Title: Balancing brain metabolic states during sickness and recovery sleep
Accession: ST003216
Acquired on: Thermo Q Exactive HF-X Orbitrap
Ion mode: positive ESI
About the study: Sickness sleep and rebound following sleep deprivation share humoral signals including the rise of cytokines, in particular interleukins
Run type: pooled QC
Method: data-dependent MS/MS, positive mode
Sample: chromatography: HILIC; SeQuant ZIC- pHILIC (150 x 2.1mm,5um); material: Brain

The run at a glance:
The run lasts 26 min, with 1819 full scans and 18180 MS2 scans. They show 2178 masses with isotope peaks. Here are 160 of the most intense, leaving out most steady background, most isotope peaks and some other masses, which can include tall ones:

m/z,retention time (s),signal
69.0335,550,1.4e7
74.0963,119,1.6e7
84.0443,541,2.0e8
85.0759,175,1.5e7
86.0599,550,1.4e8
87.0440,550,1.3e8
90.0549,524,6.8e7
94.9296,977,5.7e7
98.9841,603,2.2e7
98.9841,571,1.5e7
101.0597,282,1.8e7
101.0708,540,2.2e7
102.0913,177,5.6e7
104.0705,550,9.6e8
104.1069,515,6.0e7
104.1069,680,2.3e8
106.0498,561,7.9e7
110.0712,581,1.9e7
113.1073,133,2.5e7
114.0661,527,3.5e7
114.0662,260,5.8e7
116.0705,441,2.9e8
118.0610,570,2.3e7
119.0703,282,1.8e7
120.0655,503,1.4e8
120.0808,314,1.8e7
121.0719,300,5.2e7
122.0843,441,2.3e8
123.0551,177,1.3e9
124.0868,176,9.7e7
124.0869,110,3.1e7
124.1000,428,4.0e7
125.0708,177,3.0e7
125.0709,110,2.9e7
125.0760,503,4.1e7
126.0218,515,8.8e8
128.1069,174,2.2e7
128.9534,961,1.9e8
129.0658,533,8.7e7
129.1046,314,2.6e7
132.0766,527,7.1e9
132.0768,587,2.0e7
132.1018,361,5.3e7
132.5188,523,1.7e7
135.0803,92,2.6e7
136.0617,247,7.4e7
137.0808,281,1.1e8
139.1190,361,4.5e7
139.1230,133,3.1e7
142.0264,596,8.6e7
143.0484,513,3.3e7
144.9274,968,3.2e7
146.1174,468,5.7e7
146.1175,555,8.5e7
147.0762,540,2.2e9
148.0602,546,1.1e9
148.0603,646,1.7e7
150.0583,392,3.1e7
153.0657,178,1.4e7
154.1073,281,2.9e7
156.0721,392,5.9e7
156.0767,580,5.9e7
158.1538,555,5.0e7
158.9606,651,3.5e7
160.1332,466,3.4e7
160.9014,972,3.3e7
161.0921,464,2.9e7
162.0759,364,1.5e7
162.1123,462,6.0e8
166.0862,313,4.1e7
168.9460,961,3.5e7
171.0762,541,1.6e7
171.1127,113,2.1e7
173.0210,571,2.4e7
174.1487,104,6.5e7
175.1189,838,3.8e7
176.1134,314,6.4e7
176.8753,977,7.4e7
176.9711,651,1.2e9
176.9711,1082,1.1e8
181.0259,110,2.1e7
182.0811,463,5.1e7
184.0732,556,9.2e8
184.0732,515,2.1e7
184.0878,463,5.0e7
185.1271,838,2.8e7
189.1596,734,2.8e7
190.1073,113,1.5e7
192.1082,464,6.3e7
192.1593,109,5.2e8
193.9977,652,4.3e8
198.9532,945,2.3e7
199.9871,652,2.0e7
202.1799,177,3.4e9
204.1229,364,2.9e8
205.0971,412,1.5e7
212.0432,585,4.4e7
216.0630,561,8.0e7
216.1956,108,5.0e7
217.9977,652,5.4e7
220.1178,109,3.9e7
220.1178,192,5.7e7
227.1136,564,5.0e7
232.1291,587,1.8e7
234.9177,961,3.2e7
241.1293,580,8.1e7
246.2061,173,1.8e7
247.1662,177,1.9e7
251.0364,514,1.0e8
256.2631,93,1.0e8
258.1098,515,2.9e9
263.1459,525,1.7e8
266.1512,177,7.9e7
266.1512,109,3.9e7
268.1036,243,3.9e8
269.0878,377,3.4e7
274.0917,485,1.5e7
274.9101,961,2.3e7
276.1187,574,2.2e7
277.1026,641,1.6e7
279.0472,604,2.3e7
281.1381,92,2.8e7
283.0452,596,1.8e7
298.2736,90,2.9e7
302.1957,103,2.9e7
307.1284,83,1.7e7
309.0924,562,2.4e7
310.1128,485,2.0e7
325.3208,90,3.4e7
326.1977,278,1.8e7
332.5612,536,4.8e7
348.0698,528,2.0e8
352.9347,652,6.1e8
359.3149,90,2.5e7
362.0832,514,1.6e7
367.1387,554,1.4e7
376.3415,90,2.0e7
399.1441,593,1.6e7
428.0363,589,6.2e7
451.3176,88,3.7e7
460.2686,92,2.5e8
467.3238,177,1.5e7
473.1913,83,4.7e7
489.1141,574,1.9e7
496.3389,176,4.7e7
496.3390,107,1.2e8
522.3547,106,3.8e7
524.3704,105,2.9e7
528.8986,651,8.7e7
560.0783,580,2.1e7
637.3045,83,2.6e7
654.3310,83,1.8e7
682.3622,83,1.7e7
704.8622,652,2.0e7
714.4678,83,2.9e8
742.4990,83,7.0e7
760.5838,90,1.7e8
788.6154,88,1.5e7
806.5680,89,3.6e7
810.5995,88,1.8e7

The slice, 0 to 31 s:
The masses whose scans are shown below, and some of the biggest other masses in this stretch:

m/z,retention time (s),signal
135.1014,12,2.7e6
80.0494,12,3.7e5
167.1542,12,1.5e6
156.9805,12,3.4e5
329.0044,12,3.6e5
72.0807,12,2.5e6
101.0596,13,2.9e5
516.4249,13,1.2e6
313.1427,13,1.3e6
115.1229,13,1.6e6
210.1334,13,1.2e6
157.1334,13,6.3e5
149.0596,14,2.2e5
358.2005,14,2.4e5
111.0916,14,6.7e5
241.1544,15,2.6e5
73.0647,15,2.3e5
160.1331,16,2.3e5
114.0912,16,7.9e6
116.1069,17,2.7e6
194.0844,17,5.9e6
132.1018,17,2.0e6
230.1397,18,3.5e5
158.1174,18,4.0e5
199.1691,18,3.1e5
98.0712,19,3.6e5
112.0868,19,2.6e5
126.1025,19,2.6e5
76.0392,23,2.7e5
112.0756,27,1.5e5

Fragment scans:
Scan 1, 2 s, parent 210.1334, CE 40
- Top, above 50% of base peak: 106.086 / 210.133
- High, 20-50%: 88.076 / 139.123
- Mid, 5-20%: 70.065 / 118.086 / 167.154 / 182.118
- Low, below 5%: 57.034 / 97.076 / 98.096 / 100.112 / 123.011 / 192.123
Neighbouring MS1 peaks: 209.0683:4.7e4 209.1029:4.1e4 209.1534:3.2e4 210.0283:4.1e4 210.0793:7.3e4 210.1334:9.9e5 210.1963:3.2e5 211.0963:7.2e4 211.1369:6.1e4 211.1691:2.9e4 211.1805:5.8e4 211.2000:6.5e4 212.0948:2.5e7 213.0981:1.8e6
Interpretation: Likely bis-tris, OCCN(CCO)C(CO)(CO)CO or a close isomer (C8H19NO5, [M+H]+). Likely class: Organonitrogen compounds.
Peaks:
  57.034: C3H5O+
  70.065: C4H8N+
  88.076: C4H10NO+ (loss of C4H10O4)
  106.086: C4H12NO2+ (loss of C4H8O3)
  118.086: C5H12NO2+ (loss of C3H8O3)
  192.123: C8H18NO4+ (loss of H2O)
  210.133: C8H20NO5+ precursor
Chance of each structure for C8H19NO5 [M+H]+:
  bis-tris, OCCN(CCO)C(CO)(CO)CO 0.43
  other 0.57

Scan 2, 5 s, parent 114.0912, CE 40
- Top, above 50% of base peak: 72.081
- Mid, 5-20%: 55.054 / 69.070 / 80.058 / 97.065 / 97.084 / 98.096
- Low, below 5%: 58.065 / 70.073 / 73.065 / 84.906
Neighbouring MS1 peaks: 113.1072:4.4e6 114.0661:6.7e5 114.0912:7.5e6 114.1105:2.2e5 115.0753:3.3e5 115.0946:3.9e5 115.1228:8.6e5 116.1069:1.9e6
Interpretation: Composition C6H12NO+; not identified further.
Peaks:
  55.054: C4H7+ (loss of C2H5NO)
  69.070: C5H9+ (loss of CH3NO)
  72.081: C4H10N+ (loss of C2H2O)
  73.065: C4H9O+ (loss of C2H3N)
  97.065: C6H9O+ (loss of NH3)

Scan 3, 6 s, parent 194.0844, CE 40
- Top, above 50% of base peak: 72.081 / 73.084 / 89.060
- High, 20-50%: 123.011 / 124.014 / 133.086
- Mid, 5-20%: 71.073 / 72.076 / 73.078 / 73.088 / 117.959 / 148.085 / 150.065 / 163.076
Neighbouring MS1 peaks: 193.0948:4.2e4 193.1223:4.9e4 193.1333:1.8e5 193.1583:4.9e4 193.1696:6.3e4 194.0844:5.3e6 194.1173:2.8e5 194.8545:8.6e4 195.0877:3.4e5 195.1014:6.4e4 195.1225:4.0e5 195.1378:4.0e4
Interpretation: Best ion formula, uncertain: C7H16NO3S+.
Peaks:
  72.081: C4H10N+ (loss of C3H6O3S)
  89.060: C4H9O2+ (loss of C3H7NOS)
  123.011: C3H7O3S+ (loss of C4H9N)
  133.086: C6H13O3+ (loss of CH3NS)

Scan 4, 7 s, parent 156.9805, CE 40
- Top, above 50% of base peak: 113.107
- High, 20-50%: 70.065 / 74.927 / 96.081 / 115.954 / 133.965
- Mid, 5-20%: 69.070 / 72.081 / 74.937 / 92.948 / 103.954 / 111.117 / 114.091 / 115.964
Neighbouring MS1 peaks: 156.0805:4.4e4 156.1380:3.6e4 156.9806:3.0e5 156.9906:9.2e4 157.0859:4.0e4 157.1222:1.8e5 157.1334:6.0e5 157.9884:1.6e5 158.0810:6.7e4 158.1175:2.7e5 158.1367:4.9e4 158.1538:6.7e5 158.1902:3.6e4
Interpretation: Unknown. The spectrum may be mixed.

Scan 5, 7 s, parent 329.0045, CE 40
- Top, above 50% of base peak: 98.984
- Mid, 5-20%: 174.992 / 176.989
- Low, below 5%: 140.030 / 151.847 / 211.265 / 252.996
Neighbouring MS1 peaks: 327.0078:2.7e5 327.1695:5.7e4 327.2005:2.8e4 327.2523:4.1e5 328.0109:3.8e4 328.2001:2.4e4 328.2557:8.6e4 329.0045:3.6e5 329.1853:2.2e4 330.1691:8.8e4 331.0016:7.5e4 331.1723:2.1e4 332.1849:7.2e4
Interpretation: Tentative formulas, best first: C6H11N4O8P2+ 0.36.

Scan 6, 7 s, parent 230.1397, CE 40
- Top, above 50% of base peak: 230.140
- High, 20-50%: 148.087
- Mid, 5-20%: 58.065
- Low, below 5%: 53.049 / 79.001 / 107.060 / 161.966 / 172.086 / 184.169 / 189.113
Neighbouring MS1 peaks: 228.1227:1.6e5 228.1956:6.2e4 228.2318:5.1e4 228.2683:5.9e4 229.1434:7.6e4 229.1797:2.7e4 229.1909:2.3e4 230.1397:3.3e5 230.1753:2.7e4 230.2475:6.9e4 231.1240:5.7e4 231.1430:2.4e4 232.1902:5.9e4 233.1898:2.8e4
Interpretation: Composition C12H16N5+; not identified further.
Peaks:
  58.065: C3H8N+ (loss of C9H8N4)
  107.060: C6H7N2+ (loss of C6H9N3)
  148.087: C8H10N3+ (loss of C4H6N2)
  172.086: C10H10N3+ (loss of C2H6N2)
  189.113: C10H13N4+ (loss of C2H3N)
  230.140: C12H16N5+ precursor

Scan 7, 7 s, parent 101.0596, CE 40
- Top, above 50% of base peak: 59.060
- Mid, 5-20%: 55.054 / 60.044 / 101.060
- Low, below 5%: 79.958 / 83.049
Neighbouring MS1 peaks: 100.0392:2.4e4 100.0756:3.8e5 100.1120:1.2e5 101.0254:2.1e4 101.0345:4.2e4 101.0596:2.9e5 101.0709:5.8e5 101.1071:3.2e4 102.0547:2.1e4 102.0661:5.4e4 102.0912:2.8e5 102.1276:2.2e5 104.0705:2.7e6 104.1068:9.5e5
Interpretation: Composition C5H9O2+; not identified further. Some main peaks are unassigned, so the spectrum may be mixed. The spectrum may be mixed.

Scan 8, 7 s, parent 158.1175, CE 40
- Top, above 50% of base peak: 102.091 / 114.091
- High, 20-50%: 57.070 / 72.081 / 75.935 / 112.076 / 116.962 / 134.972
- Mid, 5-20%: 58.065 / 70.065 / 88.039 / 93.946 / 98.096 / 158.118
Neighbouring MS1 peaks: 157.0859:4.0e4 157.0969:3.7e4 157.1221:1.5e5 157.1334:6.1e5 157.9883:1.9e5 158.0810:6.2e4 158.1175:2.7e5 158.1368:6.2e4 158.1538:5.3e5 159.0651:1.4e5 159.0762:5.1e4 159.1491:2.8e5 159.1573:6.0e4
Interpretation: Ion C8H16NO2+, likely [M+H]+ of C8H15NO2; structure open. The spectrum may be mixed.
Peaks:
  57.070: C4H9+ (loss of C4H7NO2)
  58.065: C3H8N+ (loss of C5H8O2)
  70.065: C4H8N+ (loss of C4H8O2)
  72.081: C4H10N+ (loss of C4H6O2)
  88.039: C3H6NO2+ (loss of C5H10)
  98.096: C6H12N+ (loss of C2H4O2)
  102.091: C5H12NO+ (loss of C3H4O)
  112.076: C6H10NO+ (loss of C2H6O)
  114.091: C6H12NO+ (loss of C2H4O)
  158.118: C8H16NO2+ precursor

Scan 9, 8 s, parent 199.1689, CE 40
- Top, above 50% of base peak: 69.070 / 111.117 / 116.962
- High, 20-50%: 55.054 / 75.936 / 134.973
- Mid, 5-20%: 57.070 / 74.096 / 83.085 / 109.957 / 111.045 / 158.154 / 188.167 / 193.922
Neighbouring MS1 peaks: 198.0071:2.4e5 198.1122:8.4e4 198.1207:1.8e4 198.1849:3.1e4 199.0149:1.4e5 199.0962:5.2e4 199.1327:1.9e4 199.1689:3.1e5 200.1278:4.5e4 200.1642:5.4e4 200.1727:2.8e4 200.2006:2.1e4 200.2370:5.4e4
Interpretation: Best ion formula, uncertain: C12H23O2+. The call may need more than this one scan.
Peaks:
  55.054: C4H7+ (loss of C8H16O2)
  57.070: C4H9+ (loss of C8H14O2)
  69.070: C5H9+ (loss of C7H14O2)
  83.085: C6H11+ (loss of C6H12O2)
  111.117: C8H15+ (loss of C4H8O2)
Chance of each structure for C12H24O3 [M+H-H2O]+:
  CC(C)C(=O)OCC(C)(C)C(O)C(C)C 0.12
  other 0.88

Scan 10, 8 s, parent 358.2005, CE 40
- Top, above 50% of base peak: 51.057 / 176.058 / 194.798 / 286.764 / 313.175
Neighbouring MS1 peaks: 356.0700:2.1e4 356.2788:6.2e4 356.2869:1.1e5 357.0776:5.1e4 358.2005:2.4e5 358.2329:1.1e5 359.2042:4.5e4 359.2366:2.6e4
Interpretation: Best ion formula, uncertain: C21H28NO4+. Some main peaks are unassigned, so the spectrum may be mixed.

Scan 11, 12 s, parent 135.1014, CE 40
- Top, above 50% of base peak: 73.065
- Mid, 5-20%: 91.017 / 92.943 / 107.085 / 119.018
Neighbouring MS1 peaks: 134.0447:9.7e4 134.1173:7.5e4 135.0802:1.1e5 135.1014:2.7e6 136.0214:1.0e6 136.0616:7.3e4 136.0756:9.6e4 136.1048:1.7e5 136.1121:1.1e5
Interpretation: Ion C6H15O3+, likely [M+H]+ of C6H14O3; structure open. Likely class: Organooxygen compounds.
Peaks:
  73.065: C4H9O+ (loss of C2H6O2)
Chance of each structure for C6H14O3 [M+H]+:
  2-(2-Ethoxyethoxy)ethanol, CCOCCOCCO 0.34
  1-methoxy-2-(methoxymethoxy)propane, COCOC(C)COC 0.04
  other 0.62

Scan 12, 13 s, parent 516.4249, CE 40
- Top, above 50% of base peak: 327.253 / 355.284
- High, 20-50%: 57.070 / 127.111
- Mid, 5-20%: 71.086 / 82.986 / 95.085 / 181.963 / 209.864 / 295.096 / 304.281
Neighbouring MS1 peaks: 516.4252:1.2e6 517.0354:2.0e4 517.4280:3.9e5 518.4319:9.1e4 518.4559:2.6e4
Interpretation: Composition C29H58NO6+; not identified further. Likely class: Glycerolipids.
Peaks:
  57.070: C4H9+
  71.086: C5H11+
  95.085: C7H11+
  127.111: C8H15O+
  327.253: C19H35O4+ (loss of C10H23NO2)
  355.284: C21H39O4+ (loss of C8H19NO2)

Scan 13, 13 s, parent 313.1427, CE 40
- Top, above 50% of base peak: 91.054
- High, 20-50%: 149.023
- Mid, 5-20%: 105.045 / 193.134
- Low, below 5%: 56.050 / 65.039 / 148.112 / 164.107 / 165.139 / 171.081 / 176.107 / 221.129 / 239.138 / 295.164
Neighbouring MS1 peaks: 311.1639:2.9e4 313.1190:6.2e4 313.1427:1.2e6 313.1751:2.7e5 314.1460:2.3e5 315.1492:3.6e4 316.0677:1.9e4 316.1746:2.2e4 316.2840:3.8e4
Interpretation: By mass alone: 105.045 C6H5N2+, 91.054 C7H7+. Often a marker: 91.054 (benzyl or tropylium); isomers are possible.

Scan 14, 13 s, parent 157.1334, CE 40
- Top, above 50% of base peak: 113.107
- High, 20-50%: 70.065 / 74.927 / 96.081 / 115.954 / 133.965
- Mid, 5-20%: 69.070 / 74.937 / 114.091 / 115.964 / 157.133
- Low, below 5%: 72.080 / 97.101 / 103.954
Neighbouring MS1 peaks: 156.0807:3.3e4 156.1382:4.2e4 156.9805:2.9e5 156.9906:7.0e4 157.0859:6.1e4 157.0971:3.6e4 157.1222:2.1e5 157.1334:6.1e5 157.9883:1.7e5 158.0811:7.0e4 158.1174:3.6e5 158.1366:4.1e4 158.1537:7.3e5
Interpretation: Composition C8H17N2O+; not identified further.
Peaks:
  69.070: C5H9+ (loss of C3H8N2O)
  70.065: C4H8N+ (loss of C4H9NO)
  72.080: C4H10N+ (loss of C4H7NO)
  96.081: C6H10N+ (loss of C2H7NO)
  97.101: C7H13+ (loss of CH4N2O)
  113.107: C6H13N2+ (loss of C2H4O)
  114.091: C6H12NO+ (loss of C2H5N)
  157.133: C8H17N2O+ precursor

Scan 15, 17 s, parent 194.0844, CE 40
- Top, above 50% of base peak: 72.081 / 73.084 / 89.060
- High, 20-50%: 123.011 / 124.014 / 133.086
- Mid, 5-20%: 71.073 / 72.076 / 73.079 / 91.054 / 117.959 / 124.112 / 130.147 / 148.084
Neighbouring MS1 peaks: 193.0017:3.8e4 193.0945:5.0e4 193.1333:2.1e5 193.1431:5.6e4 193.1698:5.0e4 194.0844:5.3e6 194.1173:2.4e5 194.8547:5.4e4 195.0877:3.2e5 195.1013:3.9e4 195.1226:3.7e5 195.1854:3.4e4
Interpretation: Best ion formula, uncertain: C7H16NO3S+.
Peaks:
  72.081: C4H10N+ (loss of C3H6O3S)
  89.060: C4H9O2+ (loss of C3H7NOS)
  91.054: C7H7+
  123.011: C3H7O3S+ (loss of C4H9N)
  133.086: C6H13O3+ (loss of CH3NS)

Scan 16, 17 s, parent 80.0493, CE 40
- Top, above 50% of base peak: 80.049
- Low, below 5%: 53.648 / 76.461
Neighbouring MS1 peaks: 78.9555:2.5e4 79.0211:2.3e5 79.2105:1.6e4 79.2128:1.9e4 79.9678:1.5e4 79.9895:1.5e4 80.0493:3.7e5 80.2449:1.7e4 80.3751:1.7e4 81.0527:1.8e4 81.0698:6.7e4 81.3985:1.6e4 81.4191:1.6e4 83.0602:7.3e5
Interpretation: Composition C5H6N+; not identified further. May be an in-source fragment.

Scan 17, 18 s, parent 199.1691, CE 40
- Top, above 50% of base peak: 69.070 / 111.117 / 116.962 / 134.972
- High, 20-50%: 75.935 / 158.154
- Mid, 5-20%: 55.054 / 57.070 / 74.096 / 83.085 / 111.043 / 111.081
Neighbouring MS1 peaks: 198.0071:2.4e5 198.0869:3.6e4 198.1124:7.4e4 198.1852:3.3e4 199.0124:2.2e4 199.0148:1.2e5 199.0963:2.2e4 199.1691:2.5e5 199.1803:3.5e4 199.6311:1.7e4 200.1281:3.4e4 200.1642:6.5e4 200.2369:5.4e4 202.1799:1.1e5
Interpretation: Best ion formula, uncertain: C12H23O2+. The call may need more than this one scan.
Peaks:
  55.054: C4H7+ (loss of C8H16O2)
  57.070: C4H9+ (loss of C8H14O2)
  69.070: C5H9+ (loss of C7H14O2)
  83.085: C6H11+ (loss of C6H12O2)
  111.081: C7H11O+ (loss of C5H12O)
  111.117: C8H15+ (loss of C4H8O2)
Chance of each structure for C12H24O3 [M+H-H2O]+:
  CC(C)C(=O)OCC(C)(C)C(O)C(C)C 0.12
  other 0.88

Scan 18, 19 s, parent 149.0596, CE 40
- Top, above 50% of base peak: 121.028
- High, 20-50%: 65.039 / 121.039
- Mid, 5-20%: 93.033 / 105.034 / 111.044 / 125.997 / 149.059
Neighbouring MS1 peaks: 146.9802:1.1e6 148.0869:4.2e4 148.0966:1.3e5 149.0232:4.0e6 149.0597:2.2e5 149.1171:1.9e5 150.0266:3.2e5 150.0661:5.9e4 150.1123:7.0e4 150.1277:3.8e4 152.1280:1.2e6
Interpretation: Composition C9H9O2+; not identified further.
Peaks:
  65.039: C5H5+ (loss of C4H4O2)
  93.033: C6H5O+ (loss of C3H4O)
  105.034: C7H5O+ (loss of C2H4O)
  111.044: C6H7O2+ (loss of C3H2)
  121.028: C7H5O2+ (loss of C2H4)
  149.059: C9H9O2+ precursor
Chance of each structure for C9H10O3 [M+H-H2O]+:
  Ethyl salicylate, CCOC(=O)c1ccccc1O 0.20
  2-Ethoxybenzoic acid, CCOc1ccccc1C(=O)O 0.03
  other 0.77

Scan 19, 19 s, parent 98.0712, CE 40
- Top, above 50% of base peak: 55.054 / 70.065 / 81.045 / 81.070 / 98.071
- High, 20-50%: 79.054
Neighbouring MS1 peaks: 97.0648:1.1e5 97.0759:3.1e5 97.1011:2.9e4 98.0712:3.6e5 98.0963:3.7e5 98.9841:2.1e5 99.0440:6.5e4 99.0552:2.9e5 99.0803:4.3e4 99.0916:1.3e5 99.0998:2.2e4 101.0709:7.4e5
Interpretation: Ion C4H8N3+, likely [M+H]+ of C4H7N3; structure open. The spectrum may be mixed.

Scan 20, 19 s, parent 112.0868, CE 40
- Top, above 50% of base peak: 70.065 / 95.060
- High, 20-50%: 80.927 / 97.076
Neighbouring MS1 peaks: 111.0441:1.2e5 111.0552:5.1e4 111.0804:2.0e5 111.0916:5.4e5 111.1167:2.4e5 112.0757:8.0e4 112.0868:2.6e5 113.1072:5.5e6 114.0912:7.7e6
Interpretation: Ion C5H10N3+, likely [M+H]+ of C5H9N3; structure open.
Peaks:
  70.065: C4H8N+ (loss of CH2N2)
  95.060: C5H7N2+ (loss of NH3)
Chance of each structure for C5H9N3 [M+H]+:
  Betazole, NCCc1ccn[nH]1 0.26
  other 0.74

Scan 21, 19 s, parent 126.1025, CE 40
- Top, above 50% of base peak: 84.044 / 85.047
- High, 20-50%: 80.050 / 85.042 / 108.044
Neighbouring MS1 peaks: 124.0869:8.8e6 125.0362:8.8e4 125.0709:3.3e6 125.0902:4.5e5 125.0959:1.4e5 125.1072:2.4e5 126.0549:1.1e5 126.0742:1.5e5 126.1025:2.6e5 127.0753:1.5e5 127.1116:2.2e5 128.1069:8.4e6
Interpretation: Ion C6H12N3+, likely [M+H]+ of C6H11N3; structure open. The spectrum may be mixed.

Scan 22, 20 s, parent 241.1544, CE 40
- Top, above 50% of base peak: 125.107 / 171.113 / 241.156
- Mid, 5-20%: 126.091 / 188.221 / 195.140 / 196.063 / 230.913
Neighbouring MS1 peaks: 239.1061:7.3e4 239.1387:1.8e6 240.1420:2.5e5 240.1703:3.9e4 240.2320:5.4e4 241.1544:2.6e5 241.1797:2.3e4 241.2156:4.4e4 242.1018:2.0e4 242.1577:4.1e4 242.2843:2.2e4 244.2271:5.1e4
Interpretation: Composition C12H21N2O3+; not identified further.
Peaks:
  125.107: C7H13N2+ (loss of C5H8O3)
  126.091: C7H12NO+ (loss of C5H9NO2)
  171.113: C8H15N2O2+ (loss of C4H6O)
  241.156: C12H21N2O3+ precursor

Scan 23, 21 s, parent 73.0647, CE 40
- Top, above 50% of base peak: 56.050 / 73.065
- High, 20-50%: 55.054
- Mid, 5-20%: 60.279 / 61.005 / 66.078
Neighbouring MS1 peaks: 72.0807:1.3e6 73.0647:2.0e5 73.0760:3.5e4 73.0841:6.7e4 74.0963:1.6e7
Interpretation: Composition C4H9O+; not identified further. May be an in-source fragment.

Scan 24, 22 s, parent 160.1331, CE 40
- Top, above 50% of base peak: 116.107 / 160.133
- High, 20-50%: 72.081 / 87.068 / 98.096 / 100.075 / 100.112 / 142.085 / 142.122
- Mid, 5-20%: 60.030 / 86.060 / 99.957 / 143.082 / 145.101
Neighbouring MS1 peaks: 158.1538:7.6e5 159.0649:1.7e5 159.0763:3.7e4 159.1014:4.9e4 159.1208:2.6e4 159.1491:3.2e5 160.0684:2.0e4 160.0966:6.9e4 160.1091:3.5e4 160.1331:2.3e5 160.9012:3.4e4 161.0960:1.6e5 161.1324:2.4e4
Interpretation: Composition C8H18NO2+; not identified further.
Peaks:
  72.081: C4H10N+ (loss of C4H8O2)
  86.060: C4H8NO+ (loss of C4H10O)
  98.096: C6H12N+ (loss of C2H6O2)
  100.075: C5H10NO+ (loss of C3H8O)
  100.112: C6H14N+ (loss of C2H4O2)
  116.107: C6H14NO+ (loss of C2H4O)
  142.122: C8H16NO+ (loss of H2O)
  160.133: C8H18NO2+ precursor

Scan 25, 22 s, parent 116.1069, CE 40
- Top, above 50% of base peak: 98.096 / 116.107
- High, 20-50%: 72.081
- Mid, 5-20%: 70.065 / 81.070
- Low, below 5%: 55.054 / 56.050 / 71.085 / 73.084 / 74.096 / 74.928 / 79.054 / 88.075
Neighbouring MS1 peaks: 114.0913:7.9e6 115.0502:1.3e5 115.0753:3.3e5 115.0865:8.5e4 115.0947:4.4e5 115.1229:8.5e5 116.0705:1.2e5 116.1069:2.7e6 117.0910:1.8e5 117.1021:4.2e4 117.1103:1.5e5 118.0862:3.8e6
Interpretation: Composition C6H14NO+; not identified further.
Peaks:
  70.065: C4H8N+ (loss of C2H6O)
  71.085: C5H11+ (loss of CH3NO)
  72.081: C4H10N+ (loss of C2H4O)
  81.070: C6H9+ (loss of H2O + NH3)
  98.096: C6H12N+ (loss of H2O)
  116.107: C6H14NO+ precursor

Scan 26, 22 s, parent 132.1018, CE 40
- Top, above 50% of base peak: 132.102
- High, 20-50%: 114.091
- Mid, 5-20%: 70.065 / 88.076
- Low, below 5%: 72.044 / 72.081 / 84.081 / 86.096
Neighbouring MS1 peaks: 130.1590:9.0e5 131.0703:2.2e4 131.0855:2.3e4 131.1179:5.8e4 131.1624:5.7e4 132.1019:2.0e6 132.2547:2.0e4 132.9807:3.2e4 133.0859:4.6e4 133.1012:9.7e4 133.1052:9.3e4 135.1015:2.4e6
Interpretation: Tentative: 4-(2-Hydroxyethyl)morpholine (C6H13NO2, [M+H]+), OCCN1CCOCC1, or a close isomer.
Peaks:
  70.065: C4H8N+ (loss of C2H6O2)
  84.081: C5H10N+ (loss of CH4O2)
  86.096: C5H12N+ (loss of CH2O2)
  88.076: C4H10NO+ (loss of C2H4O)
  114.091: C6H12NO+ (loss of H2O)
  132.102: C6H14NO2+ precursor

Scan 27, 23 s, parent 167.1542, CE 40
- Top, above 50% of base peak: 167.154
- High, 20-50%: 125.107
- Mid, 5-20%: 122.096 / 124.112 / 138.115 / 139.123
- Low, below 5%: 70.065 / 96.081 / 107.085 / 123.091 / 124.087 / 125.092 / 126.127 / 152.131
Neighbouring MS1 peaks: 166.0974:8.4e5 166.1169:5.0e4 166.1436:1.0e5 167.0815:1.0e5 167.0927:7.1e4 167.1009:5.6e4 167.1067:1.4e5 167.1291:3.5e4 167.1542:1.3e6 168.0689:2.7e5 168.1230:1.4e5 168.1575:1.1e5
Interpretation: Composition C10H19N2+; not identified further.
Peaks:
  70.065: C4H8N+ (loss of C6H11N)
  96.081: C6H10N+ (loss of C4H9N)
  107.085: C8H11+ (loss of C2H8N2)
  122.096: C8H12N+ (loss of C2H7N)
  123.091: C7H11N2+ (loss of C3H8)
  124.112: C8H14N+ (loss of C2H5N)
  125.107: C7H13N2+ (loss of C3H6)
  126.127: C8H16N+ (loss of C2H3N)
  139.123: C8H15N2+ (loss of C2H4)
  167.154: C10H19N2+ precursor

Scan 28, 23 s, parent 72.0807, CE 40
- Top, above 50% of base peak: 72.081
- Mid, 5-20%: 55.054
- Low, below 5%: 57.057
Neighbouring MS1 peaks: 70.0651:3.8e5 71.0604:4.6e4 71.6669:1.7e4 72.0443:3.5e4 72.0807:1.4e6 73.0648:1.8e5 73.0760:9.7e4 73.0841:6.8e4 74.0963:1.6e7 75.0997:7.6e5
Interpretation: Composition C4H10N+; not identified further.
Peaks:
  55.054: C4H7+ (loss of NH3)
  72.081: C4H10N+ precursor

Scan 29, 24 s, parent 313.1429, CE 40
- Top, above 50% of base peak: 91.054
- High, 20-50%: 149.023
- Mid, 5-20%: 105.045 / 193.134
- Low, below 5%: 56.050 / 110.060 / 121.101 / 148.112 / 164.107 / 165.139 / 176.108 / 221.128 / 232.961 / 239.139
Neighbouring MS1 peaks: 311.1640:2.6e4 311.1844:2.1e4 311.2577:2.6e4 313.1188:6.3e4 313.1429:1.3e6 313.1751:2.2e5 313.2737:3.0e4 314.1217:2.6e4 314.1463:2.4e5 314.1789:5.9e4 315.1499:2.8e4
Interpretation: By mass alone: 105.045 C6H5N2+, 91.054 C7H7+. Often a marker: 91.054 (benzyl or tropylium); isomers are possible.

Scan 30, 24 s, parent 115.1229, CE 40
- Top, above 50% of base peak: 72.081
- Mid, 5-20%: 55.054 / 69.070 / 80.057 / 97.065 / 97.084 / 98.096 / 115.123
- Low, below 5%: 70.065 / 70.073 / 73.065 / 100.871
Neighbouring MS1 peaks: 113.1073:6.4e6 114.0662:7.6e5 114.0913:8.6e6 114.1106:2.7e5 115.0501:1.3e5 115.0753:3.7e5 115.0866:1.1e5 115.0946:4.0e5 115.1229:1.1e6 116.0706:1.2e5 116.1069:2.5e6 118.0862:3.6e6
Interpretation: Ion C6H15N2+, likely [M+H]+ of C6H14N2; structure open.
Peaks:
  55.054: C4H7+ (loss of C2H8N2)
  69.070: C5H9+ (loss of CH6N2)
  72.081: C4H10N+ (loss of C2H5N)
  98.096: C6H12N+ (loss of NH3)
  115.123: C6H15N2+ precursor

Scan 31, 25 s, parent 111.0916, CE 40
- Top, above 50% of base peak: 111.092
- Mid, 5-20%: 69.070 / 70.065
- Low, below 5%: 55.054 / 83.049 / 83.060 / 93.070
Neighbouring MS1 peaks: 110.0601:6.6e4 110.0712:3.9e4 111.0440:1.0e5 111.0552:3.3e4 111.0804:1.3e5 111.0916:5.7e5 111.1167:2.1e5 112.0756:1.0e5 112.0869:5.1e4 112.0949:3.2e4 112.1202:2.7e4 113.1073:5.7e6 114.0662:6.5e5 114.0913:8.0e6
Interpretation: Composition C6H11N2+; not identified further.
Peaks:
  55.054: C4H7+ (loss of C2H4N2)
  69.070: C5H9+ (loss of CH2N2)
  70.065: C4H8N+ (loss of C2H3N)
  83.060: C4H7N2+ (loss of C2H4)
  111.092: C6H11N2+ precursor

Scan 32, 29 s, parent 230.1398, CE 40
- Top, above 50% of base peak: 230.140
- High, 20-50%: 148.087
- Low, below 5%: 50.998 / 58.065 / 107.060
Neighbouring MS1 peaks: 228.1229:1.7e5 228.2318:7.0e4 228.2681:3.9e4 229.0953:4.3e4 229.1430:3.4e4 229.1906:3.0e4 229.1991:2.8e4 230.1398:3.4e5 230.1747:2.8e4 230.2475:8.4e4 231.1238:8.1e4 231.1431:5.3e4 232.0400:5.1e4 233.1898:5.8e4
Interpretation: Best ion formula, uncertain: C12H16N5+.
Peaks:
  58.065: C3H8N+ (loss of C9H8N4)
  107.060: C6H7N2+ (loss of C6H9N3)
  148.087: C8H10N3+ (loss of C4H6N2)
  230.140: C12H16N5+ precursor

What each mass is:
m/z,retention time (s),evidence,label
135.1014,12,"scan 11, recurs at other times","probably C6H14O3 [M+H]+ (perhaps background, or a peak's tail)"
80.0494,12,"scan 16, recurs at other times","probably C5H6N+ (perhaps background, or a peak's tail)"
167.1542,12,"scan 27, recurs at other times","C10H19N2+ (perhaps background, or a peak's tail)"
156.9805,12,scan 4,unassigned
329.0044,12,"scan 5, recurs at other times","unassigned (perhaps background, or a peak's tail)"
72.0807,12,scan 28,C4H10N+
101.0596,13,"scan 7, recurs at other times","probably C5H9O2+ (the spectrum may be mixed) (perhaps background, or a peak's tail)"
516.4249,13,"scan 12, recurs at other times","C29H58NO6+ (perhaps background, or a peak's tail)"
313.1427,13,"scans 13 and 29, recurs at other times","unassigned (perhaps background, or a peak's tail)"
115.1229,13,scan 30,probably C6H14N2 [M+H]+
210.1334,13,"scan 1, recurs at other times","likely bis-tris or an isomer, C8H19NO5 [M+H]+, usually a lab contaminant (perhaps background, or a peak's tail)"
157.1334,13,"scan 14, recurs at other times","C8H17N2O+ (perhaps background, or a peak's tail)"
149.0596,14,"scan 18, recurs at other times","C9H9O2+ (perhaps background, or a peak's tail)"
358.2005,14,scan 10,tentatively C21H28NO4+ (the spectrum may be mixed)
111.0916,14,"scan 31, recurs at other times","C6H11N2+ (perhaps background, or a peak's tail)"
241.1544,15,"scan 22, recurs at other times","C12H21N2O3+ (perhaps background, or a peak's tail)"
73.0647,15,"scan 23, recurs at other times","probably C4H9O+ (perhaps background, or a peak's tail)"
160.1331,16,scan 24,C8H18NO2+
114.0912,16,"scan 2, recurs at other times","C6H12NO+ (perhaps background, or a peak's tail)"
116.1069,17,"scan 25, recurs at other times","C6H14NO+ (perhaps background, or a peak's tail)"
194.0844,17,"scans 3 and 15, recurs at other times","tentatively C7H16NO3S+ (perhaps background, or a peak's tail)"
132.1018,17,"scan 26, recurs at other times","tentatively 4-(2-Hydroxyethyl)morpholine or an isomer, C6H13NO2 [M+H]+, usually a lab contaminant (perhaps background, or a peak's tail)"
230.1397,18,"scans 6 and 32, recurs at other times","C12H16N5+ (perhaps background, or a peak's tail)"
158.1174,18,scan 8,probably C8H15NO2 [M+H]+ (the spectrum may be mixed)
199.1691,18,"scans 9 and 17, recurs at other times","tentatively C12H23O2+ (perhaps background, or a peak's tail)"
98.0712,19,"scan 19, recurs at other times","probably C4H7N3 [M+H]+ (the spectrum may be mixed) (perhaps background, or a peak's tail)"
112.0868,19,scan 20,probably C5H9N3 [M+H]+
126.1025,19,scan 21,probably C6H11N3 [M+H]+ (the spectrum may be mixed)
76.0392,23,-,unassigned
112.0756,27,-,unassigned